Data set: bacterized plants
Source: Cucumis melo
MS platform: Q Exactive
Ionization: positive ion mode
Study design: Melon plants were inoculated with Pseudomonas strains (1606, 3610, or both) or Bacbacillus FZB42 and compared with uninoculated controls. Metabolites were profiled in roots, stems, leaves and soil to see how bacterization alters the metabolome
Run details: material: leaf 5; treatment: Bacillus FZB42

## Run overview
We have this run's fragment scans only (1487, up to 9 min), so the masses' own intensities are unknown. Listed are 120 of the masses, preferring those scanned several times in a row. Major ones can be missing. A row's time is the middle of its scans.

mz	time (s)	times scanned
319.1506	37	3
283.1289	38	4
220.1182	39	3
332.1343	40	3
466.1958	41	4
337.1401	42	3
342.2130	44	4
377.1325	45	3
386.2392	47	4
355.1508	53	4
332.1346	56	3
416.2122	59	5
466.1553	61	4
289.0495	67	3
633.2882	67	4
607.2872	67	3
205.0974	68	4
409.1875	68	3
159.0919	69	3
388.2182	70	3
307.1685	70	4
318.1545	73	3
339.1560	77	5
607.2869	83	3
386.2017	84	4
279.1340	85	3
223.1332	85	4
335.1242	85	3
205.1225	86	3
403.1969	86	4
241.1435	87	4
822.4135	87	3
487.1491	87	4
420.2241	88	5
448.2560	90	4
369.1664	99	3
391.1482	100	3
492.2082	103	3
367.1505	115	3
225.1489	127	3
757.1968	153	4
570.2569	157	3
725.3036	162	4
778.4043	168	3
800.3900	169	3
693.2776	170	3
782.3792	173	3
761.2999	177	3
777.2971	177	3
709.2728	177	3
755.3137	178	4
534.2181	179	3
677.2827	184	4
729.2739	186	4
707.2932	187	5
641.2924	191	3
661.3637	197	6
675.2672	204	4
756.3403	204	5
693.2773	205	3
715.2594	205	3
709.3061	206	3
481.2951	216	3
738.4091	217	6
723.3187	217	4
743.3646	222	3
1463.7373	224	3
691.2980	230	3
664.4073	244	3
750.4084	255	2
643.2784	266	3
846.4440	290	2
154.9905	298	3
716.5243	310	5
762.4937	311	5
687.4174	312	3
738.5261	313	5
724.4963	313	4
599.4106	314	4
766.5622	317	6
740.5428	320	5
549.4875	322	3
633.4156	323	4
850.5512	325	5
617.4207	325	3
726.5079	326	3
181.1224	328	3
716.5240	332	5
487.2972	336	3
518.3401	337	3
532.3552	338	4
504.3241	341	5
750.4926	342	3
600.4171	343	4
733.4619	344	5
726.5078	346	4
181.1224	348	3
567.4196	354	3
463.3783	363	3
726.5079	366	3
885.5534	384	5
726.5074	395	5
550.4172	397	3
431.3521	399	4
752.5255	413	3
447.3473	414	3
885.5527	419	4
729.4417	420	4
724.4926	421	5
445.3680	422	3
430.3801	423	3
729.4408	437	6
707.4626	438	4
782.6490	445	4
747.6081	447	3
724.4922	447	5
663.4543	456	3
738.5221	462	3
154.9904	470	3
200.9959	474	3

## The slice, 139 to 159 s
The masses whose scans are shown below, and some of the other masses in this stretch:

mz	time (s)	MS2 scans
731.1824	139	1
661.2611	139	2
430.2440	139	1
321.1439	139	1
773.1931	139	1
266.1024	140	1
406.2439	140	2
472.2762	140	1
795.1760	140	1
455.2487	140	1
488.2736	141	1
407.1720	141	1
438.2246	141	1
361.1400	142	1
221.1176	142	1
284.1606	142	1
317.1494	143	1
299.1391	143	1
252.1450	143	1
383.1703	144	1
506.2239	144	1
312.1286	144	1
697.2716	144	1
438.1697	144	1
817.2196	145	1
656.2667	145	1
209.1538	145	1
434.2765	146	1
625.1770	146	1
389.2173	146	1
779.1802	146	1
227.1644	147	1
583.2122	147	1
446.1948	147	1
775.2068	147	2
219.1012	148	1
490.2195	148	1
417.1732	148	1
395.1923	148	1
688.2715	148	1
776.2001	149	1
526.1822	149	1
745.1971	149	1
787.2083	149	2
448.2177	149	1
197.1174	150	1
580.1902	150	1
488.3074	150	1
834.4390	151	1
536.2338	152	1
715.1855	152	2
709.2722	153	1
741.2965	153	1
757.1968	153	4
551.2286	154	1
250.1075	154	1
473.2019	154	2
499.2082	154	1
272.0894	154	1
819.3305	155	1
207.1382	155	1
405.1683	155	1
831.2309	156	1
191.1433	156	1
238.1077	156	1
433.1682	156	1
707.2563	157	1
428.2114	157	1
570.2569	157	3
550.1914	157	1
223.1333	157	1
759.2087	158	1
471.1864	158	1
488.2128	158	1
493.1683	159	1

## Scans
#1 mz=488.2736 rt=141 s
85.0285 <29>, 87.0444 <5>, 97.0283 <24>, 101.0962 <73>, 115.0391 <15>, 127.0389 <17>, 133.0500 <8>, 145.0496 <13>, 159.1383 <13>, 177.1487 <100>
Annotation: Low-mass fragments fit 159.1383 C9H19O2+, 145.0496 C6H9O4+, 133.0500 C5H9O4+, 127.0389 C6H7O3+, 115.0391 C5H7O3+, 101.0962 C6H13O+, 97.0283 C5H5O2+, 85.0285 C4H5O2+. Formula candidates: C24H39N3NaO6+, score 0.30.

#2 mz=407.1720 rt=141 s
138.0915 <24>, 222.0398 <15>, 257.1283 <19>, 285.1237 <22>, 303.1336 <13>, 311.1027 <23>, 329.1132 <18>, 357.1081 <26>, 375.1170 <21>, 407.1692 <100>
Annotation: Low-mass fragments fit 138.0915 C8H12NO+.

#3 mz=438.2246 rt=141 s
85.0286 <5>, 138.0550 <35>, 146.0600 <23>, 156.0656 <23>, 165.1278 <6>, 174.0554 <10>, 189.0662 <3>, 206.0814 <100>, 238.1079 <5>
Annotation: Low-mass fragments fit 165.1278 C11H17O+, 156.0656 C7H10NO3+, 138.0550 C7H8NO2+. Formula candidates: C21H32N3O7+, score 0.16.

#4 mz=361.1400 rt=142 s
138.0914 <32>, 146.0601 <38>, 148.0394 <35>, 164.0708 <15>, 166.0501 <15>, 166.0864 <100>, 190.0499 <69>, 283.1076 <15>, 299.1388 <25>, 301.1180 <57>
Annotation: C18H21N2O6+; most likely C18H20N2O6 as [M+H]+. No structure assigned. Confidence 0.96.
Peak formulas, by exact mass: 301.1180 C16H17N2O4+; 299.1388 C17H19N2O3+; 283.1076 C16H15N2O3+; 190.0499 C10H8NO3+; 166.0864 C9H12NO2+; 166.0501 C8H8NO3+; 164.0708 C9H10NO2+; 148.0394 C8H6NO2+; 146.0601 C9H8NO+; 138.0914 C8H12NO+

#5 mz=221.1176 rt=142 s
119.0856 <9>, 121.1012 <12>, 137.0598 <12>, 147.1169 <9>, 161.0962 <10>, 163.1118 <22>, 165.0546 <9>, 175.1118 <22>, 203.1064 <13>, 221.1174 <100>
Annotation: Ion formula C13H17O3+; adduct and structure open. Confidence 1.00.
Peak formulas, by exact mass: 221.1174 C13H17O3+ precursor; 203.1064 C13H15O2+; 175.1118 C12H15O+; 165.0546 C9H9O3+; 163.1118 C11H15O+; 161.0962 C11H13O+; 147.1169 C11H15+; 137.0598 C8H9O2+; 121.1012 C9H13+; 119.0856 C9H11+

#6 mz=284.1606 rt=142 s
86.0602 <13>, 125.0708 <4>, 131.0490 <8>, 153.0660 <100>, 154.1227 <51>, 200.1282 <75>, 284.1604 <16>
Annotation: Ion C13H22N3O4+; neutral C13H21N3O4, RDBE 5; structure open.
Peak formulas, by exact mass: 284.1604 C13H22N3O4+ precursor; 200.1282 C10H18NO3+; 154.1227 C9H16NO+; 153.0660 C7H9N2O2+; 131.0490 C9H7O+; 86.0602 C4H8NO+

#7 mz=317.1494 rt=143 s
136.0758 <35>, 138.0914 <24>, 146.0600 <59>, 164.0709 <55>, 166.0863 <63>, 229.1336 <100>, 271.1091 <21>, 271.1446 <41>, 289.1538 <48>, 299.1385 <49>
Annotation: Ion formula C17H21N2O4+; adduct and structure open. Confidence 0.99.
Peak formulas, by exact mass: 299.1385 C17H19N2O3+; 271.1446 C16H19N2O2+; 229.1336 C14H17N2O+; 166.0863 C9H12NO2+; 164.0709 C9H10NO2+; 146.0600 C9H8NO+; 138.0914 C8H12NO+; 136.0758 C8H10NO+

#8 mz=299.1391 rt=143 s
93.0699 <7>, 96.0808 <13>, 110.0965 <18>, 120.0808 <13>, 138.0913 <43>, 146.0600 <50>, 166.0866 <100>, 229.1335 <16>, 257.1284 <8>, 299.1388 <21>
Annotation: Ion formula C17H19N2O3+; adduct and structure open. Confidence 0.99.
Peak formulas, by exact mass: 299.1388 C17H19N2O3+ precursor; 257.1284 C15H17N2O2+; 229.1335 C14H17N2O+; 166.0866 C9H12NO2+; 146.0600 C9H8NO+; 138.0913 C8H12NO+; 120.0808 C8H10N+; 110.0965 C7H12N+; 96.0808 C6H10N+; 93.0699 C7H9+

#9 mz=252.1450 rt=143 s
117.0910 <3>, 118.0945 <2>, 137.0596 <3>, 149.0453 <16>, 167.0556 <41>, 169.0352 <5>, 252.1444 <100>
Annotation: Likely siloxane background ion. Confidence 0.95.

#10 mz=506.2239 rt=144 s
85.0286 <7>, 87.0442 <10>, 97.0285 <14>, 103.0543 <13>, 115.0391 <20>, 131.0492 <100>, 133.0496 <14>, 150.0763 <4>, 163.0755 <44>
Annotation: C22H36NO12+; most likely C22H32O12 as [M+NH4]+. No structure assigned. Confidence 0.94.
Chance of each structure for C22H32O12 [M+NH4]+: COc1cc(C=CCO)ccc1OC1OC(COC2OC(C)C(O)C(O)C2O)C(O)C(O)C1O 0.19; other 0.81
Peak formulas, by exact mass: 163.0755 C10H11O2+; 150.0763 C5H12NO4+; 133.0496 C5H9O4+; 131.0492 C9H7O+; 115.0391 C5H7O3+; 103.0543 C8H7+; 97.0285 C5H5O2+; 87.0442 C4H7O2+; 85.0286 C4H5O2+

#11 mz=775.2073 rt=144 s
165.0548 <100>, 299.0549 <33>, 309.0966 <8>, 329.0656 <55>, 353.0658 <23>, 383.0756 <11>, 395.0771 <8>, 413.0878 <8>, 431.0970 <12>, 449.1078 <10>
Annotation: C36H39O19+; most likely C36H38O19 as [M+H]+. No structure assigned. Confidence 1.00. Likely class: Flavonoids.
Peak formulas, by exact mass: 449.1078 C21H21O11+; 431.0970 C21H19O10+; 413.0878 C21H17O9+; 395.0771 C21H15O8+; 383.0756 C20H15O8+; 353.0658 C19H13O7+; 329.0656 C17H13O7+; 309.0966 C15H17O7+; 299.0549 C16H11O6+; 165.0548 C9H9O3+

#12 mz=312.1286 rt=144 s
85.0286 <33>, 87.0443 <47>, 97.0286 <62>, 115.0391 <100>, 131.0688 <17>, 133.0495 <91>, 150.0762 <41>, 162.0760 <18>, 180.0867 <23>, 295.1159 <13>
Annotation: Mass differences fit C5H8O4 to 180.0867, C6H10O5 to 150.0762. Low-mass fragments fit 162.0760 C6H12NO4+, 150.0762 C5H12NO4+, 133.0495 C5H9O4+, 115.0391 C5H7O3+, 97.0286 C5H5O2+, 87.0443 C4H7O2+, 85.0286 C4H5O2+.

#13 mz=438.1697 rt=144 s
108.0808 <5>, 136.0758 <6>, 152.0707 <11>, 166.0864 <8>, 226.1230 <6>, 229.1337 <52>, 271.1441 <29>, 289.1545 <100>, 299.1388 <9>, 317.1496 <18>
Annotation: Formula candidates: C20H28N3O6S+, score 0.69. The first would be C20H27N3O6S as [M+H]+. Under C20H28N3O6S+: assigned ions: 317.1496 C17H21N2O4+, 299.1388 C17H19N2O3+, 289.1545 C16H21N2O3+, 271.1441 C16H19N2O2+, 229.1337 C14H17N2O+, 166.0864 C9H12NO2+, 152.0707 C8H10NO2+, 136.0758 C8H10NO+, 108.0808 C7H10N+.

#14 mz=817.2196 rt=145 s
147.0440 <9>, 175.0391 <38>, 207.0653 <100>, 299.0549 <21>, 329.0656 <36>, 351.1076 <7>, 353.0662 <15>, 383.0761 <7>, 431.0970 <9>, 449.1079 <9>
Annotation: [M+H]+ of C38H40O20; a weak lead is 7-O-(6-sinapoylglucosyl)isoorientin, COc1cc(C=CC(=O)OCC2OC(Oc3cc4oc(-c5ccc(O)c(O)c5)cc(=O)c4c(O)c3C3OC(CO)C(O)C(O)C3O)C(O)C(O)C2O)cc(OC)c1O or something close to it. Confidence 0.53. Likely class: Flavonoids.
Chance of each structure for C38H40O20 [M+H]+: 7-O-(6-sinapoylglucosyl)isoorientin, COc1cc(C=CC(=O)OCC2OC(Oc3cc4oc(-c5ccc(O)c(O)c5)cc(=O)c4c(O)c3C3OC(CO)C(O)C(O)C3O)C(O)C(O)C2O)cc(OC)c1O 0.27; other 0.73
Peak formulas, by exact mass: 449.1079 C21H21O11+; 431.0970 C21H19O10+; 383.0761 C20H15O8+; 353.0662 C19H13O7+; 351.1076 C17H19O8+; 329.0656 C17H13O7+; 299.0549 C16H11O6+; 207.0653 C11H11O4+; 175.0391 C10H7O3+; 147.0440 C9H7O2+

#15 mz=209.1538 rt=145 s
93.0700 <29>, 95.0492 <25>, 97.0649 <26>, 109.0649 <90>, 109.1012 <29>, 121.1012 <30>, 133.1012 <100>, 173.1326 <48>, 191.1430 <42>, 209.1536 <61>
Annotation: Ion formula C13H21O2+; adduct and structure open. Confidence 1.00.
Peak formulas, by exact mass: 209.1536 C13H21O2+ precursor; 191.1430 C13H19O+; 173.1326 C13H17+; 133.1012 C10H13+; 121.1012 C9H13+; 109.1012 C8H13+; 109.0649 C7H9O+; 97.0649 C6H9O+; 95.0492 C6H7O+; 93.0700 C7H9+

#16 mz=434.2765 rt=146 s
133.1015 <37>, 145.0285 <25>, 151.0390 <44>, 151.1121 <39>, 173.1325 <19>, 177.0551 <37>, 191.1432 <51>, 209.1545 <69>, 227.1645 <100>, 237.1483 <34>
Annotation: C21H40NO8+; most likely C21H36O8 as [M+NH4]+. No structure assigned. This scan alone may not settle the call. Confidence 0.87.
Peak formulas, by exact mass: 237.1483 C14H21O3+; 227.1645 C13H23O3+; 209.1545 C13H21O2+; 191.1432 C13H19O+; 177.0551 C10H9O3+; 173.1325 C13H17+; 151.1121 C10H15O+; 151.0390 C8H7O3+; 145.0285 C9H5O2+; 133.1015 C10H13+

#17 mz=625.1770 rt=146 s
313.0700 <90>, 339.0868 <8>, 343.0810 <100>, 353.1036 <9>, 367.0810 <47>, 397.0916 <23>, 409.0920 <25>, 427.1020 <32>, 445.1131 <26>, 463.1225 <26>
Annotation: Ion formula C28H33O16+; adduct and structure open. Confidence 1.00.
Peak formulas, by exact mass: 463.1225 C22H23O11+; 445.1131 C22H21O10+; 427.1020 C22H19O9+; 397.0916 C21H17O8+; 367.0810 C20H15O7+; 343.0810 C18H15O7+; 339.0868 C19H15O6+; 313.0700 C17H13O6+

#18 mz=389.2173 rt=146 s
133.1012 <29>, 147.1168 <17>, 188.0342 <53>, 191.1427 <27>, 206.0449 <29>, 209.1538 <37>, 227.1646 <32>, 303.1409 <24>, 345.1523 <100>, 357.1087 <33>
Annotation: C19H33O8+; most likely C19H32O8 as [M+H]+. No structure assigned.

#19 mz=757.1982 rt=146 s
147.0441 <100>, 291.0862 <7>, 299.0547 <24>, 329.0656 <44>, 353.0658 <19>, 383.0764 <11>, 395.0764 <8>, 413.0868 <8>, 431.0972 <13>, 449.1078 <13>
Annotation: C36H36O18, [M+H]+: Isoorientin-2''-O-(6'''-(E)-P-coumaroyl)-glucoside or an isomer (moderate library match). O=C(C=Cc1ccc(O)cc1)OCC1OC(OC2C(c3c(O)cc4oc(-c5ccc(O)c(O)c5)cc(=O)c4c3O)OC(CO)C(O)C2O)C(O)C(O)C1O. Class: Phenylpropanoids and polyketides > Flavonoids.
Peak formulas, by exact mass: 449.1078 C21H21O11+; 413.0868 C21H17O9+; 383.0764 C20H15O8+; 353.0658 C19H13O7+; 329.0656 C17H13O7+; 299.0547 C16H11O6+; 291.0862 C15H15O6+; 147.0441 C9H7O2+

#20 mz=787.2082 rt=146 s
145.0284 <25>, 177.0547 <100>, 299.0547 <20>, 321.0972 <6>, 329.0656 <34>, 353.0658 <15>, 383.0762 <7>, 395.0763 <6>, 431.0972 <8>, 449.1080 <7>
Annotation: [M+H]+ of C37H38O19: COc1cc(C=CC(=O)OCC2OC(OC3C(c4c(O)cc5oc(-c6ccc(O)c(O)c6)cc(=O)c5c4O)OC(CO)C(O)C3O)C(O)C(O)C2O)ccc1O, or an isomer much like it. Confidence 0.99.
Chance of each structure for C37H38O19 [M+H]+: COc1cc(C=CC(=O)OCC2OC(OC3C(c4c(O)cc5oc(-c6ccc(O)c(O)c6)cc(=O)c5c4O)OC(CO)C(O)C3O)C(O)C(O)C2O)ccc1O 0.19; 7-O-(6-feruoylglucosyl)isoorientin, COc1cc(C=CC(=O)OCC2OC(Oc3cc4oc(-c5ccc(O)c(O)c5)cc(=O)c4c(O)c3C3OC(CO)C(O)C(O)C3O)C(O)C(O)C2O)ccc1O 0.08; other 0.73
Peak formulas, by exact mass: 449.1080 C21H21O11+; 431.0972 C21H19O10+; 395.0763 C21H15O8+; 383.0762 C20H15O8+; 353.0658 C19H13O7+; 329.0656 C17H13O7+; 321.0972 C16H17O7+; 299.0547 C16H11O6+; 177.0547 C10H9O3+; 145.0284 C9H5O2+

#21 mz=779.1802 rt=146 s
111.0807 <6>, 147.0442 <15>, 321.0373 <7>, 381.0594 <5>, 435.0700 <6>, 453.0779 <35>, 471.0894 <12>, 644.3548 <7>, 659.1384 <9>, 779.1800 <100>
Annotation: Ion formula C36H36NaO18+; adduct and structure open. Confidence 0.99. Likely class: Flavonoids.
Peak formulas, by exact mass: 779.1800 C36H36NaO18+ precursor; 471.0894 C21H20NaO11+; 381.0594 C18H14NaO8+; 321.0373 C16H10NaO6+; 147.0442 C9H7O2+; 111.0807 C7H11O+

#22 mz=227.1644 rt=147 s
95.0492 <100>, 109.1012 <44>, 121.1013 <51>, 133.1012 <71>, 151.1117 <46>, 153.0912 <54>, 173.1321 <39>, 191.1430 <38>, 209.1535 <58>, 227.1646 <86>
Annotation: Ion formula C13H23O3+; adduct and structure open. Confidence 1.00.
Peak formulas, by exact mass: 227.1646 C13H23O3+ precursor; 209.1535 C13H21O2+; 191.1430 C13H19O+; 173.1321 C13H17+; 153.0912 C9H13O2+; 151.1117 C10H15O+; 133.1012 C10H13+; 121.1013 C9H13+; 109.1012 C8H13+; 95.0492 C6H7O+

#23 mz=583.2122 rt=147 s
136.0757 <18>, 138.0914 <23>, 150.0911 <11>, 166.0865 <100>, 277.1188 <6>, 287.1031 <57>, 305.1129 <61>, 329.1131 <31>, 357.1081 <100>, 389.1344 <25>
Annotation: Low-mass fragments fit 166.0865 C9H12NO2+, 150.0911 C9H12NO+, 138.0914 C8H12NO+, 136.0757 C8H10NO+. Commonly read as 136.0757 (tyrosine immonium), though other structures fit. Formula candidates: C18H39N4O15S+, score 0.15.

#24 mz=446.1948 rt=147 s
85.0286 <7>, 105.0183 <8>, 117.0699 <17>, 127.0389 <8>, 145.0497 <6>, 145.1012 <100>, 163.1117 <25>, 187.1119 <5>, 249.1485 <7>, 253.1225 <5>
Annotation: Ion formula probably C19H32N3O7S+. Confidence 0.82. Likely class: Carboxylic acids and derivatives. This scan alone may not settle the call.
Peak formulas, by exact mass: 249.1485 C15H21O3+; 187.1119 C13H15O+; 163.1117 C11H15O+; 145.1012 C11H13+; 145.0497 C6H9O4+; 127.0389 C6H7O3+; 117.0699 C9H9+; 105.0183 C3H5O4+; 85.0286 C4H5O2+

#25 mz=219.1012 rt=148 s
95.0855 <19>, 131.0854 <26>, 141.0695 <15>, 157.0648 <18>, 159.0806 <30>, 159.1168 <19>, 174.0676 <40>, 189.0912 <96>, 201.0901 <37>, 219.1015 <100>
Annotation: Ion formula C13H15O3+; adduct and structure open. May be an in-source fragment. Confidence 1.00.
Peak formulas, by exact mass: 219.1015 C13H15O3+ precursor; 189.0912 C12H13O2+; 174.0676 C11H10O2+•; 159.0806 C11H11O+; 157.0648 C11H9O+; 141.0695 C11H9+; 131.0854 C10H11+; 95.0855 C7H11+

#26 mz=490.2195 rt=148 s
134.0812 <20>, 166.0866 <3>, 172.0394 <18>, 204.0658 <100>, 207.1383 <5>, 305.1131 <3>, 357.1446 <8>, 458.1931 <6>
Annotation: Low-mass fragments fit 134.0812 C5H12NO3+. Formula candidates: C24H32N3O8+, score 0.17.

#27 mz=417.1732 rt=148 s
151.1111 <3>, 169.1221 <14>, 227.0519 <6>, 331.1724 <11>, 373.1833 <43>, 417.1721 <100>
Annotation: C17H30NaO10+; most likely C17H30O10 as [M+Na]+. No structure assigned. Confidence 0.97. Likely class: Fatty Acyls.
Peak formulas, by exact mass: 417.1721 C17H30NaO10+ precursor; 373.1833 C16H30NaO8+; 331.1724 C14H28NaO7+; 227.0519 C8H12NaO6+; 169.1221 C10H17O2+; 151.1111 C10H15O+

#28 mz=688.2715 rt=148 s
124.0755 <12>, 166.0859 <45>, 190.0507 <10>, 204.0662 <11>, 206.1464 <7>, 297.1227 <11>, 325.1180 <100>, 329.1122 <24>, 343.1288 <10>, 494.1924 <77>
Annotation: C33H42N3O13+; most likely C33H41N3O13 as [M+H]+. No structure assigned. Confidence 0.70.
Peak formulas, by exact mass: 494.1924 C26H28N3O7+; 343.1288 C18H19N2O5+; 325.1180 C18H17N2O4+; 297.1227 C17H17N2O3+; 204.0662 C11H10NO3+; 190.0507 C10H8NO3+; 166.0859 C9H12NO2+; 124.0755 C7H10NO+

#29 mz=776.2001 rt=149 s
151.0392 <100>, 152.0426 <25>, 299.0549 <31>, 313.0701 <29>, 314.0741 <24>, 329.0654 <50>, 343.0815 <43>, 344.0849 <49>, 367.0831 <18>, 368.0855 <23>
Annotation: Unknown.

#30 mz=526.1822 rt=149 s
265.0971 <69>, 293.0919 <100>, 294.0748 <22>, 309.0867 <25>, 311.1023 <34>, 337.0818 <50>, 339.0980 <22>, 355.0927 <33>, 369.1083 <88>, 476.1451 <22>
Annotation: Formula candidates: C26H28N3O9+, score 0.43.

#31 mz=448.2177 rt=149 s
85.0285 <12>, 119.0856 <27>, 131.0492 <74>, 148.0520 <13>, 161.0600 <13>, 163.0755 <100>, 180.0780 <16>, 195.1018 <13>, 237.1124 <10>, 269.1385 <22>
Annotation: C20H34NO10+; most likely C20H30O10 as [M+NH4]+. No structure assigned. Confidence 0.99.
Chance of each structure for C20H30O10 [M+NH4]+: COCC=Cc1ccc(OC(CO)COC2OC(CO)C(O)C(O)C2O)c(OC)c1 0.14; other 0.86
Peak formulas, by exact mass: 269.1385 C14H21O5+; 237.1124 C13H17O4+; 195.1018 C11H15O3+; 180.0780 C10H12O3+•; 163.0755 C10H11O2+; 161.0600 C10H9O2+; 148.0520 C9H8O2+•; 131.0492 C9H7O+; 119.0856 C9H11+; 85.0285 C4H5O2+

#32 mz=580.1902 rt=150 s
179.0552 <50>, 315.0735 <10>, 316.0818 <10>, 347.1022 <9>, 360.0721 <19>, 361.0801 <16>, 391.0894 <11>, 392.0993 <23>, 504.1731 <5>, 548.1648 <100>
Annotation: Mass differences fit CH4O to 548.1648. Formula candidates: C27H31N3NaO10+, score 0.24.

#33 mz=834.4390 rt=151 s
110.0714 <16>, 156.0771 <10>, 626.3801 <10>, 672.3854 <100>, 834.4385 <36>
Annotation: Mass differences fit C6H10O5 to 672.3854. Low-mass fragments fit 156.0771 C6H10N3O2+, 110.0714 C5H8N3+. Commonly read as 110.0714 (histidine immonium), though other structures fit.

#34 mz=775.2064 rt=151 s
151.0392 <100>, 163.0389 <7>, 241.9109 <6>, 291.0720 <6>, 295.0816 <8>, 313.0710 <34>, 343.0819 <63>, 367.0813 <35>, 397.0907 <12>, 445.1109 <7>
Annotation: C36H39O19+; most likely C36H38O19 as [M+H]+. No structure assigned. Confidence 0.92.
Chance of each structure for C36H38O19 [M+H]+: COc1cc(C(=O)OCC2OC(OC3C(c4c(OC)cc5oc(-c6ccc(O)c(O)c6)cc(=O)c5c4O)OC(CO)C(O)C3O)C(O)C(O)C2O)ccc1O (in silico) 0.13; COc1cc(C(=O)OCC2OC(OC3C(c4c(O)cc5oc(-c6ccc(O)c(OC)c6)cc(=O)c5c4O)OC(CO)C(O)C3O)C(O)C(O)C2O)ccc1O (in silico) 0.08; other 0.79
Peak formulas, by exact mass: 397.0907 C21H17O8+; 367.0813 C20H15O7+; 343.0819 C18H15O7+; 313.0710 C17H13O6+; 295.0816 C14H15O7+; 291.0720 C11H15O9+; 163.0389 C9H7O3+; 151.0392 C8H7O3+

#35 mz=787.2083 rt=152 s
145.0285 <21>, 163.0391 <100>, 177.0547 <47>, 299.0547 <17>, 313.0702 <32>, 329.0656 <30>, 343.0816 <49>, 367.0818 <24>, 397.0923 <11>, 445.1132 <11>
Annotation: C37H39O19+; most likely C37H38O19 as [M+H]+. No structure assigned. Confidence 0.99.
Chance of each structure for C37H38O19 [M+H]+: COc1cc(-c2cc(=O)c3c(O)c(C4OC(CO)C(O)C(O)C4OC4OC(COC(=O)C=Cc5ccc(O)c(O)c5)C(O)C(O)C4O)c(O)cc3o2)ccc1O (in silico) 0.09; COc1cc2oc(-c3ccc(O)c(O)c3)cc(=O)c2c(O)c1C1OC(CO)C(O)C(O)C1OC1OC(COC(=O)C=Cc2ccc(O)c(O)c2)C(O)C(O)C1O (in silico) 0.06; other 0.85
Peak formulas, by exact mass: 445.1132 C22H21O10+; 397.0923 C21H17O8+; 367.0818 C20H15O7+; 343.0816 C18H15O7+; 329.0656 C17H13O7+; 313.0702 C17H13O6+; 299.0547 C16H11O6+; 177.0547 C10H9O3+; 163.0391 C9H7O3+; 145.0285 C9H5O2+

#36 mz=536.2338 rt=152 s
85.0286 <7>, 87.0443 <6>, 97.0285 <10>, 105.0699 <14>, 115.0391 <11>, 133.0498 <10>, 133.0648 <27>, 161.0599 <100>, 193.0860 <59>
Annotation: C23H38NO13+; most likely C23H34O13 as [M+NH4]+. No structure assigned. Confidence 0.94. Likely class: Organooxygen compounds.
Chance of each structure for C23H34O13 [M+NH4]+: COc1cc(C=CCO)cc(OC)c1OC1OC(COC2OC(C)C(O)C(O)C2O)C(O)C(O)C1O 0.05; COc1cc(C=CCOC2OC(CO)C(O)C(O)C2O)cc(OC)c1OC1OC(C)C(O)C(O)C1O (in silico) 0.05; COc1cc(C=CCOC2OC(C)C(O)C(O)C2O)cc(OC)c1OC1OC(CO)C(O)C(O)C1O (in silico) 0.03; other 0.87
Peak formulas, by exact mass: 193.0860 C11H13O3+; 161.0599 C10H9O2+; 133.0648 C9H9O+; 133.0498 C5H9O4+; 115.0391 C5H7O3+; 105.0699 C8H9+; 97.0285 C5H5O2+; 87.0443 C4H7O2+; 85.0286 C4H5O2+

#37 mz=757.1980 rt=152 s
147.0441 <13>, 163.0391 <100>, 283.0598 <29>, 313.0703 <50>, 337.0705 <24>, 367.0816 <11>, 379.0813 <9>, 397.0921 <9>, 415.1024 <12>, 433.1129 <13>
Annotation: [M+H]+ of C36H36O18; a weak lead is O=C(C=Cc1ccc(O)c(O)c1)OCC1OC(OC2C(c3c(O)cc4oc(-c5ccc(O)cc5)cc(=O)c4c3O)OC(CO)C(O)C2O)C(O)C(O)C1O or something close to it. Confidence 0.53. Likely class: Flavonoids.
Chance of each structure for C36H36O18 [M+H]+: O=C(C=Cc1ccc(O)c(O)c1)OCC1OC(OC2C(c3c(O)cc4oc(-c5ccc(O)cc5)cc(=O)c4c3O)OC(CO)C(O)C2O)C(O)C(O)C1O 0.23; Isovitexin 7-O-(6'''-caffeoyl)-glucopyranoside, O=C(C=Cc1ccc(O)c(O)c1)OCC1OC(Oc2cc3oc(-c4ccc(O)cc4)cc(=O)c3c(O)c2C2OC(CO)C(O)C(O)C2O)C(O)C(O)C1O 0.08; other 0.69
Peak formulas, by exact mass: 433.1129 C21H21O10+; 415.1024 C21H19O9+; 397.0921 C21H17O8+; 379.0813 C21H15O7+; 367.0816 C20H15O7+; 337.0705 C19H13O6+; 313.0703 C17H13O6+; 283.0598 C16H11O5+; 163.0391 C9H7O3+; 147.0441 C9H7O2+

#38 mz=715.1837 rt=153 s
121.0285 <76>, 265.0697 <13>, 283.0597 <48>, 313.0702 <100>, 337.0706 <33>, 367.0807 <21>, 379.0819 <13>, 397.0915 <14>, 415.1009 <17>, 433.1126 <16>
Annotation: C34H35O17+; most likely C34H34O17 as [M+H]+. No structure assigned. Confidence 0.99. Likely class: Flavonoids.
Chance of each structure for C34H34O17 [M+H]+: O=C(OCC1OC(OC2C(c3c(O)cc4oc(-c5ccc(O)cc5)cc(=O)c4c3O)OC(CO)C(O)C2O)C(O)C(O)C1O)c1ccc(O)cc1 (in silico) 0.15; O=C(OCC1OC(Oc2cc3oc(-c4ccc(O)cc4)cc(=O)c3c(O)c2C2OC(CO)C(O)C(O)C2O)C(O)C(O)C1O)c1ccc(O)cc1 (in silico) 0.06; other 0.79
Peak formulas, by exact mass: 433.1126 C21H21O10+; 397.0915 C21H17O8+; 379.0819 C21H15O7+; 367.0807 C20H15O7+; 337.0706 C19H13O6+; 313.0702 C17H13O6+; 283.0597 C16H11O5+; 121.0285 C7H5O2+

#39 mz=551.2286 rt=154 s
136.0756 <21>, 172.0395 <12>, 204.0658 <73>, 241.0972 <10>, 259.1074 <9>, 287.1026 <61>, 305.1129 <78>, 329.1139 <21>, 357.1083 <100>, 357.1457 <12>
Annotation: Low-mass fragments fit 136.0756 C8H10NO+. Commonly read as 136.0756 (tyrosine immonium), though other structures fit.

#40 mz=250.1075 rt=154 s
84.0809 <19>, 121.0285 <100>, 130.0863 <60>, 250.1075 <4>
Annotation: C13H16NO4+; most likely C13H15NO4 as [M+H]+. No structure assigned. Confidence 0.98.
Chance of each structure for C13H15NO4 [M+H]+: 1-(4-hydroxybenzoyl)piperidine-2-carboxylic acid, O=C(O)C1CCCCN1C(=O)c1ccc(O)cc1 0.12; 1-(4-hydroxybenzoyl)-2-methylpyrrolidine-2-carboxylic acid, CC1(C(=O)O)CCCN1C(=O)c1ccc(O)cc1 0.05; other 0.83
Peak formulas, by exact mass: 250.1075 C13H16NO4+ precursor; 130.0863 C6H12NO2+; 121.0285 C7H5O2+; 84.0809 C5H10N+

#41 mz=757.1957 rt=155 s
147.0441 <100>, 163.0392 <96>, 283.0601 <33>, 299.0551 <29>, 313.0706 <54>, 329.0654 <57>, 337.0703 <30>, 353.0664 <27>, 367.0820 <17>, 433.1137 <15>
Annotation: C36H37O18+; most likely C36H36O18 as [M+H]+. No structure assigned. Confidence 0.97. Likely class: Flavonoids.
Peak formulas, by exact mass: 433.1137 C21H21O10+; 367.0820 C20H15O7+; 353.0664 C19H13O7+; 337.0703 C19H13O6+; 329.0654 C17H13O7+; 313.0706 C17H13O6+; 299.0551 C16H11O6+; 283.0601 C16H11O5+; 163.0392 C9H7O3+; 147.0441 C9H7O2+

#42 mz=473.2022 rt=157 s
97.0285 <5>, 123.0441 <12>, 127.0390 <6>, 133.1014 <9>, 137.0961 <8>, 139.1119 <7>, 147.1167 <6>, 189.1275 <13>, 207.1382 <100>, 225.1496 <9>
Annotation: Ion formula C22H33O11+; adduct and structure open. Confidence 0.99.
Peak formulas, by exact mass: 225.1496 C13H21O3+; 207.1382 C13H19O2+; 189.1275 C13H17O+; 147.1167 C11H15+; 139.1119 C9H15O+; 137.0961 C9H13O+; 133.1014 C10H13+; 127.0390 C6H7O3+; 123.0441 C7H7O2+; 97.0285 C5H5O2+

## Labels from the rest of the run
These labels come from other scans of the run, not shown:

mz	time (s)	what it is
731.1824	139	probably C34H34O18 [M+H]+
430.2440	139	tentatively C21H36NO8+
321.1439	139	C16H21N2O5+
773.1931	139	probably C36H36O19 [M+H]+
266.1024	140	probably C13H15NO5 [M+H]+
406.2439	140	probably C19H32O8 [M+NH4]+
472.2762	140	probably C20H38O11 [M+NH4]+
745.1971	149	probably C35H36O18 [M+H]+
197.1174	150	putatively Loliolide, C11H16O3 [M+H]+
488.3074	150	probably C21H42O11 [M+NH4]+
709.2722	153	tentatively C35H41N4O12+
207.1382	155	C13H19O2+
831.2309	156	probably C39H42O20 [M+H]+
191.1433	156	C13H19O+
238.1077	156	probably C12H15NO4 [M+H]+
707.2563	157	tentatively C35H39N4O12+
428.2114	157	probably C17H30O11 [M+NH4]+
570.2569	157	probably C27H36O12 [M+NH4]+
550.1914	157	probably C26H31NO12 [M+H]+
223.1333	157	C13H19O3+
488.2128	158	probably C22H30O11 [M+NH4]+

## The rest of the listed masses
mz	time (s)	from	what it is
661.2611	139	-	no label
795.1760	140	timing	probably [M+Na]+ of the molecule that gives 773.1931 (C36H36O19)
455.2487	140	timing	probably [M+H]+ of the molecule that gives 472.2762 (C20H38O11)
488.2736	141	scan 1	no label
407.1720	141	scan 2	no label
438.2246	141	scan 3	no label
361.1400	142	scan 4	probably C18H20N2O6 [M+H]+
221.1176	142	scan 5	C13H17O3+
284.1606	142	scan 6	C13H22N3O4+
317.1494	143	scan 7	C17H21N2O4+
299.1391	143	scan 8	C17H19N2O3+
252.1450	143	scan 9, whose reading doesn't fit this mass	no label
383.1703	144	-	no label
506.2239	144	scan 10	probably C22H32O12 [M+NH4]+
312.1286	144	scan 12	no label
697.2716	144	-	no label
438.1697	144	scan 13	no label
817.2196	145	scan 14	tentatively 7-O-(6-sinapoylglucosyl)isoorientin or an isomer, C38H40O20 [M+H]+
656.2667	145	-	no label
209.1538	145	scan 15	C13H21O2+
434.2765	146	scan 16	probably C21H36O8 [M+NH4]+
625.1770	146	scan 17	C28H33O16+
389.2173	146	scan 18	probably C19H32O8 [M+H]+
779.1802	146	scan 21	C36H36NaO18+
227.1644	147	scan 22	C13H23O3+
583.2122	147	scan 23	no label
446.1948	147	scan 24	tentatively C19H32N3O7S+
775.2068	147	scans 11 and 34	probably C36H38O19 [M+H]+
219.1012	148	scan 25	C13H15O3+
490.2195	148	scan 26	no label
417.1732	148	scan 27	probably C17H30O10 [M+Na]+
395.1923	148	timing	probably [M+H]+ of the molecule that gives 417.1732 (C17H30O10)
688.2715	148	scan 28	probably C33H41N3O13 [M+H]+
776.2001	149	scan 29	no label
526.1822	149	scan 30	no label
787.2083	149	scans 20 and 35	COc1cc(C=CC(=O)OCC2OC(OC3C(c4c(O)cc5oc(-c6ccc(O)c(O)c6)cc(=O)c5c4O)OC(CO)C(O)C3O)C(O)C(O)C2O)ccc1O or an isomer, C37H38O19 [M+H]+
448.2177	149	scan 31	probably C20H30O10 [M+NH4]+
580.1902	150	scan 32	no label
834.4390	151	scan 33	no label
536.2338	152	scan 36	probably C23H34O13 [M+NH4]+
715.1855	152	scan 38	probably C34H34O17 [M+H]+
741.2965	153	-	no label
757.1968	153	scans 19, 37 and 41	tentatively Isoorientin-2''-O-(6'''-(E)-P-coumaroyl)-glucoside or an isomer, C36H36O18 [M+H]+
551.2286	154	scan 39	no label
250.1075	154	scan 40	probably C13H15NO4 [M+H]+
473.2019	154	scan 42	C22H33O11+
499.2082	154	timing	probably [2M+H]+ of the molecule that gives 250.1075 (C13H15NO4)
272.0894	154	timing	probably [M+Na]+ of the molecule that gives 250.1075 (C13H15NO4)
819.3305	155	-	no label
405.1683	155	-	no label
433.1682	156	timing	probably [M+Na]+ of the molecule that gives 428.2114 (C17H30O11)
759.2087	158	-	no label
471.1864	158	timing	probably [M+H]+ of the molecule that gives 488.2128 (C22H30O11)
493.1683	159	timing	probably [M+Na]+ of the molecule that gives 488.2128 (C22H30O11)

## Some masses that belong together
- At 139 s, 2 masses probably come from one molecule, C36H36O19: 773.1931 [M+H]+ and 795.1760 [M+Na]+.
- At 140 s, 2 masses probably come from one molecule, C20H38O11: 472.2762 [M+NH4]+ and 455.2487 [M+H]+.
- At 148 s, 2 masses probably come from one molecule, C17H30O10: 417.1732 [M+Na]+ and 395.1923 [M+H]+.
- At 154 s, 3 masses probably come from one molecule, C13H15NO4: 250.1075 [M+H]+, 272.0894 [M+Na]+ and 499.2082 [2M+H]+.
- At 157 s, 2 masses probably come from one molecule, C17H30O11: 428.2114 [M+NH4]+ and 433.1682 [M+Na]+.
- At 158 s, 3 masses probably come from one molecule, C22H30O11: 488.2128 [M+NH4]+, 471.1864 [M+H]+ and 493.1683 [M+Na]+.